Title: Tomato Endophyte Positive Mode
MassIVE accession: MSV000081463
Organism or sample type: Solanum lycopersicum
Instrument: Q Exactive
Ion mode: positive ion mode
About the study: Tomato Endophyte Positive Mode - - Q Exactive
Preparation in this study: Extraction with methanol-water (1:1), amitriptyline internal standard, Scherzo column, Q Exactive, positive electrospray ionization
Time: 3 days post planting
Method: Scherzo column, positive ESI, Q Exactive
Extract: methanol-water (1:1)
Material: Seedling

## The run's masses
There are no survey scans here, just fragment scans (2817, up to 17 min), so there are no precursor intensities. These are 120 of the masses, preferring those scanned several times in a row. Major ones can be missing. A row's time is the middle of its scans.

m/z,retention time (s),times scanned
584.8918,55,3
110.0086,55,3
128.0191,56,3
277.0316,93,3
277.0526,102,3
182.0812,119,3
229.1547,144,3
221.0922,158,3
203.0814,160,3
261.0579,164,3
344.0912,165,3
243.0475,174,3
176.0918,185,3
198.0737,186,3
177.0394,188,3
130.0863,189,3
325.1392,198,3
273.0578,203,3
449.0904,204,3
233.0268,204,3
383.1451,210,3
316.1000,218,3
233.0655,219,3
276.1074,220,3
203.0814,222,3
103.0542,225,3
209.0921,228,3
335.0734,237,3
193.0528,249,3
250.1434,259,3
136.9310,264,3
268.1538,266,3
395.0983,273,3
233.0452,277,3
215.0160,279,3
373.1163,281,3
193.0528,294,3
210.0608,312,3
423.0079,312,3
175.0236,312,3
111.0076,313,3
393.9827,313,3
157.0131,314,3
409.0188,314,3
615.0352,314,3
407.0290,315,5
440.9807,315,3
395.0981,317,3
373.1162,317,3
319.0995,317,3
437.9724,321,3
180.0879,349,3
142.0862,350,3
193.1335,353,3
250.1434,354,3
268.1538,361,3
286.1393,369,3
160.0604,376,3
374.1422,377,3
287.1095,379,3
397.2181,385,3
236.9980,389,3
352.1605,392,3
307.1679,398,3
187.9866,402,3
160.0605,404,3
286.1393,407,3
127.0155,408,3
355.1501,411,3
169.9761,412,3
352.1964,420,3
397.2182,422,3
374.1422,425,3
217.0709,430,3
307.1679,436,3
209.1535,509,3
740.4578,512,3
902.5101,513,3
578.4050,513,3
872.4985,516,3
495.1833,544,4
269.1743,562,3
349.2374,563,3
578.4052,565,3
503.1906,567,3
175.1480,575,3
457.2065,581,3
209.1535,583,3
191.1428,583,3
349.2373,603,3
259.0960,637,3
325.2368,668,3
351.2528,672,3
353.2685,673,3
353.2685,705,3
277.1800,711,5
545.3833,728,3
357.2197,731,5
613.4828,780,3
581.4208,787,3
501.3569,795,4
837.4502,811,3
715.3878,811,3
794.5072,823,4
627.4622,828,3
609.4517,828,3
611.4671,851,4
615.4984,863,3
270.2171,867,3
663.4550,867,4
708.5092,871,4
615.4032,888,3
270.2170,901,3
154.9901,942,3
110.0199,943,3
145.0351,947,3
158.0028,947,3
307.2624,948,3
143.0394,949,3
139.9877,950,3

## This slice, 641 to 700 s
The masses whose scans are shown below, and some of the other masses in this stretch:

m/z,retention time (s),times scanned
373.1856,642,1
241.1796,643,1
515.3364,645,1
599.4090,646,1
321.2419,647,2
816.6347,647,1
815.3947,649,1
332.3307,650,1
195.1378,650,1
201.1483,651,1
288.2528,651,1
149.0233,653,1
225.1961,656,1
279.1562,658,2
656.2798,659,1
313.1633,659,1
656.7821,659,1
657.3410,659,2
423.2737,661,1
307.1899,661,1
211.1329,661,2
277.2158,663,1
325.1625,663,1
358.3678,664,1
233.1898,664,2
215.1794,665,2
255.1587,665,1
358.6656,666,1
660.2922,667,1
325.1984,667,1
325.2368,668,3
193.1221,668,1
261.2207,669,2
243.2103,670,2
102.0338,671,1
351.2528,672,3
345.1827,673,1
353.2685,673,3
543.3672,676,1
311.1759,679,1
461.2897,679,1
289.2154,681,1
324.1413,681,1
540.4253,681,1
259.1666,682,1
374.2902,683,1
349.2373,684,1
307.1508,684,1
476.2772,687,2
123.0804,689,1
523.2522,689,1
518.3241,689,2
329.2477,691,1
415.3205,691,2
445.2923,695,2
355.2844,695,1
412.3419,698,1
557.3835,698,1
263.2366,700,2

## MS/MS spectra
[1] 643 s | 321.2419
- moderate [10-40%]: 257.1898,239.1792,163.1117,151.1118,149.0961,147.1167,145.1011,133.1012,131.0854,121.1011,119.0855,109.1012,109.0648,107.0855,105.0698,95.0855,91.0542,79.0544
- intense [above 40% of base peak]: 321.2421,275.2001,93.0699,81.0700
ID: A weak lead: FA 18:4;O ethyl ester, C20H32O3, [M+H]+.
Peaks:
79.0544 C6H7+
81.0700 C6H9+
91.0542 C7H7+
93.0699 C7H9+
95.0855 C7H11+
105.0698 C8H9+
107.0855 C8H11+
109.0648 C7H9O+
109.1012 C8H13+
119.0855 C9H11+
121.1011 C9H13+
131.0854 C10H11+
133.1012 C10H13+
145.1011 C11H13+
147.1167 C11H15+
149.0961 C10H13O+
151.1118 C10H15O+
163.1117 C11H15O+
239.1792 C18H23+
257.1898 C18H25O+
275.2001 C18H27O2+ loss of C2H6O
321.2421 C20H33O3+ (precursor)

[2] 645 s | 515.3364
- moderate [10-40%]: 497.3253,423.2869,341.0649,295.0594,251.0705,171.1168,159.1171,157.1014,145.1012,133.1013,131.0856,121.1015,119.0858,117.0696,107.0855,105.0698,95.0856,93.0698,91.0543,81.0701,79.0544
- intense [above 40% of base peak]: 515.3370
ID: Ion formula C31H47O6+; adduct and structure open.
Peaks:
79.0544 C6H7+
81.0701 C6H9+
91.0543 C7H7+
93.0698 C7H9+
95.0856 C7H11+
105.0698 C8H9+
107.0855 C8H11+
117.0696 C9H9+
119.0858 C9H11+
121.1015 C9H13+
131.0856 C10H11+
133.1013 C10H13+
145.1012 C11H13+
157.1014 C12H13+
159.1171 C12H15+
171.1168 C13H15+
251.0705 C16H11O3+
497.3253 C31H45O5+ loss of H2O
515.3370 C31H47O6+ (precursor)

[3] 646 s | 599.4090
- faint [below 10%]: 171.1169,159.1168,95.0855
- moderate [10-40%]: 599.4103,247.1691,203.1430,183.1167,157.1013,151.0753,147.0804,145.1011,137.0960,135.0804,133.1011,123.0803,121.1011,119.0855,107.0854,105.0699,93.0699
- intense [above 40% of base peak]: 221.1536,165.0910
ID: Best ion formula, uncertain: C40H55O4+.
Peaks:
93.0699 C7H9+
95.0855 C7H11+
105.0699 C8H9+
107.0854 C8H11+
119.0855 C9H11+
121.1011 C9H13+
123.0803 C8H11O+
133.1011 C10H13+
135.0804 C9H11O+
137.0960 C9H13O+
145.1011 C11H13+
147.0804 C10H11O+
151.0753 C9H11O2+
157.1013 C12H13+
159.1168 C12H15+
165.0910 C10H13O2+
171.1169 C13H15+
183.1167 C14H15+
203.1430 C14H19O+
221.1536 C14H21O2+
247.1691 C16H23O2+
599.4103 C40H55O4+ (precursor)

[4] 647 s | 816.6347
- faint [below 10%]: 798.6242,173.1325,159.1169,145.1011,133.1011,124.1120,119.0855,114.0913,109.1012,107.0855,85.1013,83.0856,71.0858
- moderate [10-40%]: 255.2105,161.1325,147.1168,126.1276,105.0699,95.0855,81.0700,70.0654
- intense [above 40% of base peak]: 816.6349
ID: Best ion formula, uncertain: C49H86NO8+.
Peaks:
70.0654 C4H8N+
71.0858 C5H11+
81.0700 C6H9+
83.0856 C6H11+
85.1013 C6H13+
95.0855 C7H11+
105.0699 C8H9+
107.0855 C8H11+
109.1012 C8H13+
114.0913 C6H12NO+
119.0855 C9H11+
124.1120 C8H14N+
126.1276 C8H16N+
133.1011 C10H13+
145.1011 C11H13+
147.1168 C11H15+
159.1169 C12H15+
161.1325 C12H17+
173.1325 C13H17+
255.2105 C19H27+
798.6242 C49H84NO7+ loss of H2O
816.6349 C49H86NO8+ (precursor)

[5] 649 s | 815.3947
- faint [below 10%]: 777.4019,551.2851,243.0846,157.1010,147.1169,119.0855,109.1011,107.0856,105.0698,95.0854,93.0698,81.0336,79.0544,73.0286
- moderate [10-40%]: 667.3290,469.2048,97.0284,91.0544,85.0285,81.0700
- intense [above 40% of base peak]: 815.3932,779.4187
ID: Mass differences fit HCl to 779.4187. By mass alone: 157.1010 C12H13+, 147.1169 C11H15+, 119.0855 C9H11+, 109.1011 C8H13+, 107.0856 C8H11+, 105.0698 C8H9+, 97.0284 C5H5O2+, 95.0854 C7H11+, 93.0698 C7H9+, 91.0544 C7H7+, 85.0285 C4H5O2+, 81.0700 C6H9+, 81.0336 C5H5O+, 79.0544 C6H7+, 73.0286 C3H5O2+. Commonly read as 91.0544 (benzyl or tropylium), though other structures fit.

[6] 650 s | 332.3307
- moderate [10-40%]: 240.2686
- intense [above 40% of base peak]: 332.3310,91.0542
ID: Benzyl-dimethyl-tetradecylammonium, CCCCCCCCCCCCCC[N+](C)(C)Cc1ccccc1 or a close isomer (C23H42N, [M]+).
Peaks:
91.0542 C7H7+
240.2686 C16H34N+ loss of C7H8
332.3310 C23H42N+ (precursor)

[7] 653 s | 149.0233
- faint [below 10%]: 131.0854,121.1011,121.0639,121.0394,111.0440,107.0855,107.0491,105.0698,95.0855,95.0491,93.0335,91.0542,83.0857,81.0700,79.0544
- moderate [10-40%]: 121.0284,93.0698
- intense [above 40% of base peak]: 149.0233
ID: Ion formula C8H5O3+; adduct and structure open.

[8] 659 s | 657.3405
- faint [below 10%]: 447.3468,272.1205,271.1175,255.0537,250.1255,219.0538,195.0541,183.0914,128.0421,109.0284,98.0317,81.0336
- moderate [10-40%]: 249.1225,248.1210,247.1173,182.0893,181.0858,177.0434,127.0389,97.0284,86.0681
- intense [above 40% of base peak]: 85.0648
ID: By mass alone: 127.0389 C6H7O3+, 109.0284 C6H5O2+, 97.0284 C5H5O2+, 85.0648 C5H9O+, 81.0336 C5H5O+.

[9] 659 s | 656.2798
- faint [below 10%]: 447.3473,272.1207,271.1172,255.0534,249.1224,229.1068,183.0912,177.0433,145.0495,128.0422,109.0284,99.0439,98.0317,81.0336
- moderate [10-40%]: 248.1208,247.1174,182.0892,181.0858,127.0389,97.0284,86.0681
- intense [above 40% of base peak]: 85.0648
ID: By mass alone: 127.0389 C6H7O3+, 97.0284 C5H5O2+, 85.0648 C5H9O+.

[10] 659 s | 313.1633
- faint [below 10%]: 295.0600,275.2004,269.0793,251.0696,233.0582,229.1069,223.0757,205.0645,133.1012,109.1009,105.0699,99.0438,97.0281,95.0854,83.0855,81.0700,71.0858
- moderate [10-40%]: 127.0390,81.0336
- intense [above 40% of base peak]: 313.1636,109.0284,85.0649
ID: Best ion formula, uncertain: C16H25O6+.
Peaks:
81.0336 C5H5O+
85.0649 C5H9O+
99.0438 C5H7O2+
109.0284 C6H5O2+
127.0390 C6H7O3+
313.1636 C16H25O6+ (precursor)

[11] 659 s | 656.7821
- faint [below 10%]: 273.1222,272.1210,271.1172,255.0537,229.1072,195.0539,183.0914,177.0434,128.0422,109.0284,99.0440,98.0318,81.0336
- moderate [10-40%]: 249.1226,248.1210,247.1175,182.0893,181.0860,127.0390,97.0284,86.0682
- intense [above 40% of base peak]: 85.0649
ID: By mass alone: 127.0390 C6H7O3+, 109.0284 C6H5O2+, 97.0284 C5H5O2+, 85.0649 C5H9O+, 81.0336 C5H5O+.

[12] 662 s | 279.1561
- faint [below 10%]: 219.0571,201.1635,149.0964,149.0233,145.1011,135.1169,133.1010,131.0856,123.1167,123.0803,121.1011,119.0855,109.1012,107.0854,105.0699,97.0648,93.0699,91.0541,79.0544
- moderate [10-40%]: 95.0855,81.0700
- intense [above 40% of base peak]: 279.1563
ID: C14H24NaO4+; most likely C14H24O4 as [M+Na]+. No structure assigned.
Peaks:
79.0544 C6H7+
81.0700 C6H9+
91.0541 C7H7+
93.0699 C7H9+
95.0855 C7H11+
97.0648 C6H9O+
105.0699 C8H9+
107.0854 C8H11+
109.1012 C8H13+
119.0855 C9H11+
121.1011 C9H13+
123.0803 C8H11O+
123.1167 C9H15+
131.0856 C10H11+
133.1010 C10H13+
135.1169 C10H15+
145.1011 C11H13+
149.0964 C10H13O+
279.1563 C14H24NaO4+ (precursor)

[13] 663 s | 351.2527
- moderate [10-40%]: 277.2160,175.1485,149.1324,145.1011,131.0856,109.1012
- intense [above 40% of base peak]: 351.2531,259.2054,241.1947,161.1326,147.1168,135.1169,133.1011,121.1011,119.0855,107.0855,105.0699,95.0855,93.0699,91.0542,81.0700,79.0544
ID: C21H35O4+; most likely C21H34O4 as [M+H]+. No structure assigned.
Peaks:
79.0544 C6H7+
81.0700 C6H9+
91.0542 C7H7+
93.0699 C7H9+
95.0855 C7H11+
105.0699 C8H9+
107.0855 C8H11+
109.1012 C8H13+
119.0855 C9H11+
121.1011 C9H13+
131.0856 C10H11+
133.1011 C10H13+
135.1169 C10H15+
145.1011 C11H13+
147.1168 C11H15+
149.1324 C11H17+
161.1326 C12H17+
175.1485 C13H19+
241.1947 C18H25+
259.2054 C18H27O+ loss of C3H8O3
277.2160 C18H29O2+ loss of C3H6O2
351.2531 C21H35O4+ (precursor)

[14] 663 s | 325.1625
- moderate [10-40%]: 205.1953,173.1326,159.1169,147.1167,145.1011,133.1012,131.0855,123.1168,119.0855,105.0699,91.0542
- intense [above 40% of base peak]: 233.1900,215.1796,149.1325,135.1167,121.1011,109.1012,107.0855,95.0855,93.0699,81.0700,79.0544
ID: Best ion formula, uncertain: C15H26NaO6+. The call may need more than this one scan.
Peaks:
79.0544 C6H7+
81.0700 C6H9+
91.0542 C7H7+
93.0699 C7H9+
95.0855 C7H11+
105.0699 C8H9+
107.0855 C8H11+
109.1012 C8H13+
119.0855 C9H11+
121.1011 C9H13+
123.1168 C9H15+
131.0855 C10H11+
133.1012 C10H13+
135.1167 C10H15+
145.1011 C11H13+
147.1167 C11H15+
149.1325 C11H17+
159.1169 C12H15+
173.1326 C13H17+

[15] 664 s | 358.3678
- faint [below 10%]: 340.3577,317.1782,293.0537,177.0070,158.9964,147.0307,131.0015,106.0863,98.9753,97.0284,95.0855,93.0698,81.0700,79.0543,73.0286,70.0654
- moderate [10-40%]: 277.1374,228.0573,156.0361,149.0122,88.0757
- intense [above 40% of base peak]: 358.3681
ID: Best ion formula, uncertain: C22H48NO2+.

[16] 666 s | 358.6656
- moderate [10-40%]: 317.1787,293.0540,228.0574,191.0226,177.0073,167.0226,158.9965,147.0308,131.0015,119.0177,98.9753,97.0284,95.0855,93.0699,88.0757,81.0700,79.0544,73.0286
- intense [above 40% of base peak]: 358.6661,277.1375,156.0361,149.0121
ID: By mass alone: 97.0284 C5H5O2+, 95.0855 C7H11+, 93.0699 C7H9+, 88.0757 C4H10NO+, 81.0700 C6H9+, 79.0544 C6H7+, 73.0286 C3H5O2+.

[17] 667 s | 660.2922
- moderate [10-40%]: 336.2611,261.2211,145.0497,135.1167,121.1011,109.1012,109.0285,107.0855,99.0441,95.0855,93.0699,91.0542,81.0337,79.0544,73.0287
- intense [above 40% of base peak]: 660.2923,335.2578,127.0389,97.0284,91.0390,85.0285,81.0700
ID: Best ion formula, uncertain: C29H48NaO15+. What was isolated is the M+1 isotope of that ion.

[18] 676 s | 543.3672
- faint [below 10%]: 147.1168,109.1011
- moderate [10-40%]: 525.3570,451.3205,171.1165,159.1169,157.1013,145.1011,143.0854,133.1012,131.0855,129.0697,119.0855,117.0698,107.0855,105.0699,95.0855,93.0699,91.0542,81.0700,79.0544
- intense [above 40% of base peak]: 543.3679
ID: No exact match. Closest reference: 3-O-Acetyl-16alpha-hydroxytrametenolic acid, CC(=O)OC1CCC2(C)C3=C(CCC2C1(C)C)C1(C)CC(O)C(C(CCC=C(C)C)C(=O)O)C1(C)CC3 ([M+H]+ 515.3731), shifted by +27.9949 (+CO). So [M+H]+ of C33H50O6. The link is tentative.
Peaks:
79.0544 C6H7+
81.0700 C6H9+
91.0542 C7H7+
93.0699 C7H9+
95.0855 C7H11+
105.0699 C8H9+
107.0855 C8H11+
109.1011 C8H13+
117.0698 C9H9+
119.0855 C9H11+
129.0697 C10H9+
131.0855 C10H11+
133.1012 C10H13+
143.0854 C11H11+
145.1011 C11H13+
147.1168 C11H15+
157.1013 C12H13+
159.1169 C12H15+
171.1165 C13H15+
543.3679 C33H51O6+ (precursor)

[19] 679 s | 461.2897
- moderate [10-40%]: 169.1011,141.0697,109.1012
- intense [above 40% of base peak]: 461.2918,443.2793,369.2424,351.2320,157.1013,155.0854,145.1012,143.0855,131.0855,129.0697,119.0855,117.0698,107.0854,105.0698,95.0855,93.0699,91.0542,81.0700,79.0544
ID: Ion formula C27H41O6+; adduct and structure open.
Peaks:
79.0544 C6H7+
81.0700 C6H9+
91.0542 C7H7+
93.0699 C7H9+
95.0855 C7H11+
105.0698 C8H9+
107.0854 C8H11+
109.1012 C8H13+
117.0698 C9H9+
119.0855 C9H11+
129.0697 C10H9+
131.0855 C10H11+
141.0697 C11H9+
143.0855 C11H11+
145.1012 C11H13+
155.0854 C12H11+
157.1013 C12H13+
169.1011 C13H13+
351.2320 C24H31O2+
369.2424 C24H33O3+ loss of C3H8O3
443.2793 C27H39O5+ loss of H2O
461.2918 C27H41O6+ (precursor)

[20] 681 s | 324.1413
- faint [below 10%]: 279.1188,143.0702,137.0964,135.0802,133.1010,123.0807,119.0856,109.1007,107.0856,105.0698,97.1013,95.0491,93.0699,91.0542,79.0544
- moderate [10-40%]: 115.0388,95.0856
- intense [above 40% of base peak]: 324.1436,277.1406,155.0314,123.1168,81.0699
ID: C14H23NNaO6+; most likely C14H23NO6 as [M+Na]+. No structure assigned.
Peaks:
79.0544 C6H7+
81.0699 C6H9+
93.0699 C7H9+
95.0856 C7H11+
105.0698 C8H9+
107.0856 C8H11+
109.1007 C8H13+
115.0388 C5H7O3+
119.0856 C9H11+
123.1168 C9H15+
137.0964 C9H13O+
155.0314 C5H8NaO4+
324.1436 C14H23NNaO6+ (precursor)

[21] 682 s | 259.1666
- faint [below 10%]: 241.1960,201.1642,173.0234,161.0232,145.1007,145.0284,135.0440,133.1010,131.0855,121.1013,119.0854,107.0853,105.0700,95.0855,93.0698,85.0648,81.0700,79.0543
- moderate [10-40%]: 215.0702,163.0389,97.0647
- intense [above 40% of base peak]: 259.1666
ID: Ion formula C15H24NaO2+; adduct and structure open. Another ion of the same compound would help confirm this.
Peaks:
79.0543 C6H7+
81.0700 C6H9+
85.0648 C5H9O+
93.0698 C7H9+
95.0855 C7H11+
97.0647 C6H9O+
105.0700 C8H9+
107.0853 C8H11+
119.0854 C9H11+
121.1013 C9H13+
131.0855 C10H11+
133.1010 C10H13+
145.1007 C11H13+
201.1642 C15H21+
259.1666 C15H24NaO2+ (precursor)

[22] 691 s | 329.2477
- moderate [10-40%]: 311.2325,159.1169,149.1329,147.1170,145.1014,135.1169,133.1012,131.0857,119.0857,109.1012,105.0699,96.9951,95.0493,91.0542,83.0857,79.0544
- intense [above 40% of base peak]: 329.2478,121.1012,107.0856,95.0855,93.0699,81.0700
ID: Ion formula C22H33O2+; adduct and structure open.
Peaks:
79.0544 C6H7+
81.0700 C6H9+
83.0857 C6H11+
91.0542 C7H7+
93.0699 C7H9+
95.0493 C6H7O+
95.0855 C7H11+
105.0699 C8H9+
107.0856 C8H11+
109.1012 C8H13+
119.0857 C9H11+
121.1012 C9H13+
131.0857 C10H11+
133.1012 C10H13+
135.1169 C10H15+
145.1014 C11H13+
147.1170 C11H15+
149.1329 C11H17+
159.1169 C12H15+
329.2478 C22H33O2+ (precursor)

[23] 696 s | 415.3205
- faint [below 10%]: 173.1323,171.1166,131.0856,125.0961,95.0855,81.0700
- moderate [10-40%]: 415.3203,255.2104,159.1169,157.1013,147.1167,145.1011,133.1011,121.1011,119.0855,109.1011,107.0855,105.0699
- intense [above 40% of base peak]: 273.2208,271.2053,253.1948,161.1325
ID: Tentative: diosgenin (C27H42O3, [M+H]+), CC1CCC2(OC1)OC1CC3C4CC=C5CC(O)CCC5(C)C4CCC3(C)C1C2C, or a close isomer.
Peaks:
81.0700 C6H9+
95.0855 C7H11+
105.0699 C8H9+
107.0855 C8H11+
109.1011 C8H13+
119.0855 C9H11+
121.1011 C9H13+
131.0856 C10H11+
133.1011 C10H13+
145.1011 C11H13+
147.1167 C11H15+
157.1013 C12H13+
159.1169 C12H15+
161.1325 C12H17+
171.1166 C13H15+
173.1323 C13H17+
253.1948 C19H25+
271.2053 C19H27O+
415.3203 C27H43O3+ (precursor)

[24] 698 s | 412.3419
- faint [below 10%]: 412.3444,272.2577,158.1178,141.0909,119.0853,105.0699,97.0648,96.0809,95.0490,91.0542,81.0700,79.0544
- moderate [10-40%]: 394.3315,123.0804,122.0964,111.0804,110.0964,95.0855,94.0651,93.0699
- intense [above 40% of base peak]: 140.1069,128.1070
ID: Ion formula C24H46NO4+; adduct and structure open.
Peaks:
79.0544 C6H7+
81.0700 C6H9+
93.0699 C7H9+
94.0651 C6H8N+
95.0855 C7H11+
97.0648 C6H9O+
105.0699 C8H9+
110.0964 C7H12N+
111.0804 C7H11O+
119.0853 C9H11+
122.0964 C8H12N+
123.0804 C8H11O+
128.1070 C7H14NO+
140.1069 C8H14NO+
141.0909 C8H13O2+
158.1178 C8H16NO2+
272.2577 C16H34NO2+
394.3315 C24H44NO3+ loss of H2O
412.3444 C24H46NO4+ (precursor)

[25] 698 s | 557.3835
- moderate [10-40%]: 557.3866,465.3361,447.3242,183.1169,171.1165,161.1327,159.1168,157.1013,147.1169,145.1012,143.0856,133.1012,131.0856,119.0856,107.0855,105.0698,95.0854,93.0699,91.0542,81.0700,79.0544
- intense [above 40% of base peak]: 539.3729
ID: Ion formula C34H53O6+; adduct and structure open.
Peaks:
79.0544 C6H7+
81.0700 C6H9+
91.0542 C7H7+
93.0699 C7H9+
95.0854 C7H11+
105.0698 C8H9+
107.0855 C8H11+
119.0856 C9H11+
131.0856 C10H11+
133.1012 C10H13+
143.0856 C11H11+
145.1012 C11H13+
147.1169 C11H15+
157.1013 C12H13+
159.1168 C12H15+
161.1327 C12H17+
171.1165 C13H15+
183.1169 C14H15+
447.3242 C31H43O2+
465.3361 C31H45O3+ loss of C3H8O3
539.3729 C34H51O5+ loss of H2O
557.3866 C34H53O6+ (precursor)

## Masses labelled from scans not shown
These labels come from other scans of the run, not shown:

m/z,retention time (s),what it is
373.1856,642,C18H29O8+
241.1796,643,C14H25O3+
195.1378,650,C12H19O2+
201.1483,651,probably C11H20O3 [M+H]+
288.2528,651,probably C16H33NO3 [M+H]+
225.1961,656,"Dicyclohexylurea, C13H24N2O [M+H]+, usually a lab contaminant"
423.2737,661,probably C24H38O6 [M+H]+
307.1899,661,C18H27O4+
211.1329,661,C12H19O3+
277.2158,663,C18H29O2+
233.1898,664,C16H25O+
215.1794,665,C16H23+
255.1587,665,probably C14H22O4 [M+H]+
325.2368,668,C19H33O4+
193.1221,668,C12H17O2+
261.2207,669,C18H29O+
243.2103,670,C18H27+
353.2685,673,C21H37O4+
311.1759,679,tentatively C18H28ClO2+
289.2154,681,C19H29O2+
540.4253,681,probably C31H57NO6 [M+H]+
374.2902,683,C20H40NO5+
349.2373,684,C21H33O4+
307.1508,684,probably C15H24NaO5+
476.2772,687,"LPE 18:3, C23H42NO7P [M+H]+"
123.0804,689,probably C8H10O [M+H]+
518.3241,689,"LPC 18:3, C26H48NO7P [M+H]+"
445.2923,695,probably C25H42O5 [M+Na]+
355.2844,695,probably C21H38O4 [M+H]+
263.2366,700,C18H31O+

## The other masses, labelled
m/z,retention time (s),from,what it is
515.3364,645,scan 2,C31H47O6+
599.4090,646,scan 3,tentatively C40H55O4+
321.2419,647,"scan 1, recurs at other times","tentatively FA 18:4;O ethyl ester, C20H32O3 [M+H]+ (perhaps background, or a peak's tail)"
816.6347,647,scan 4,tentatively C49H86NO8+
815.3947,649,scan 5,not assigned
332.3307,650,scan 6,"Benzyl-dimethyl-tetradecylammonium or an isomer, C23H42N [M]+, usually a lab contaminant"
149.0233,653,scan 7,probably C8H5O3+
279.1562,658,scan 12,probably C14H24O4 [M+Na]+
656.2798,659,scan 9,not assigned
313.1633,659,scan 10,tentatively C16H25O6+
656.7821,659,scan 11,not assigned
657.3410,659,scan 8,not assigned
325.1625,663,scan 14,tentatively C15H26NaO6+
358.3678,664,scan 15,tentatively C22H48NO2+
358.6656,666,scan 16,not assigned
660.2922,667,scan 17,perhaps an isotope peak of C29H48NaO15+
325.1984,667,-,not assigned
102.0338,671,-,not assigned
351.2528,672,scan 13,probably C21H34O4 [M+H]+
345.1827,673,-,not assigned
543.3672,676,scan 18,probably C33H50O6 [M+H]+
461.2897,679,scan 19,C27H41O6+
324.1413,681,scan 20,probably C14H23NO6 [M+Na]+
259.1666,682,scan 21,probably C15H24NaO2+
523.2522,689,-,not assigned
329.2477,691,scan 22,C22H33O2+
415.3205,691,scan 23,"tentatively diosgenin or an isomer, C27H42O3 [M+H]+"
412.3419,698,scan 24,C24H46NO4+
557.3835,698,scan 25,C34H53O6+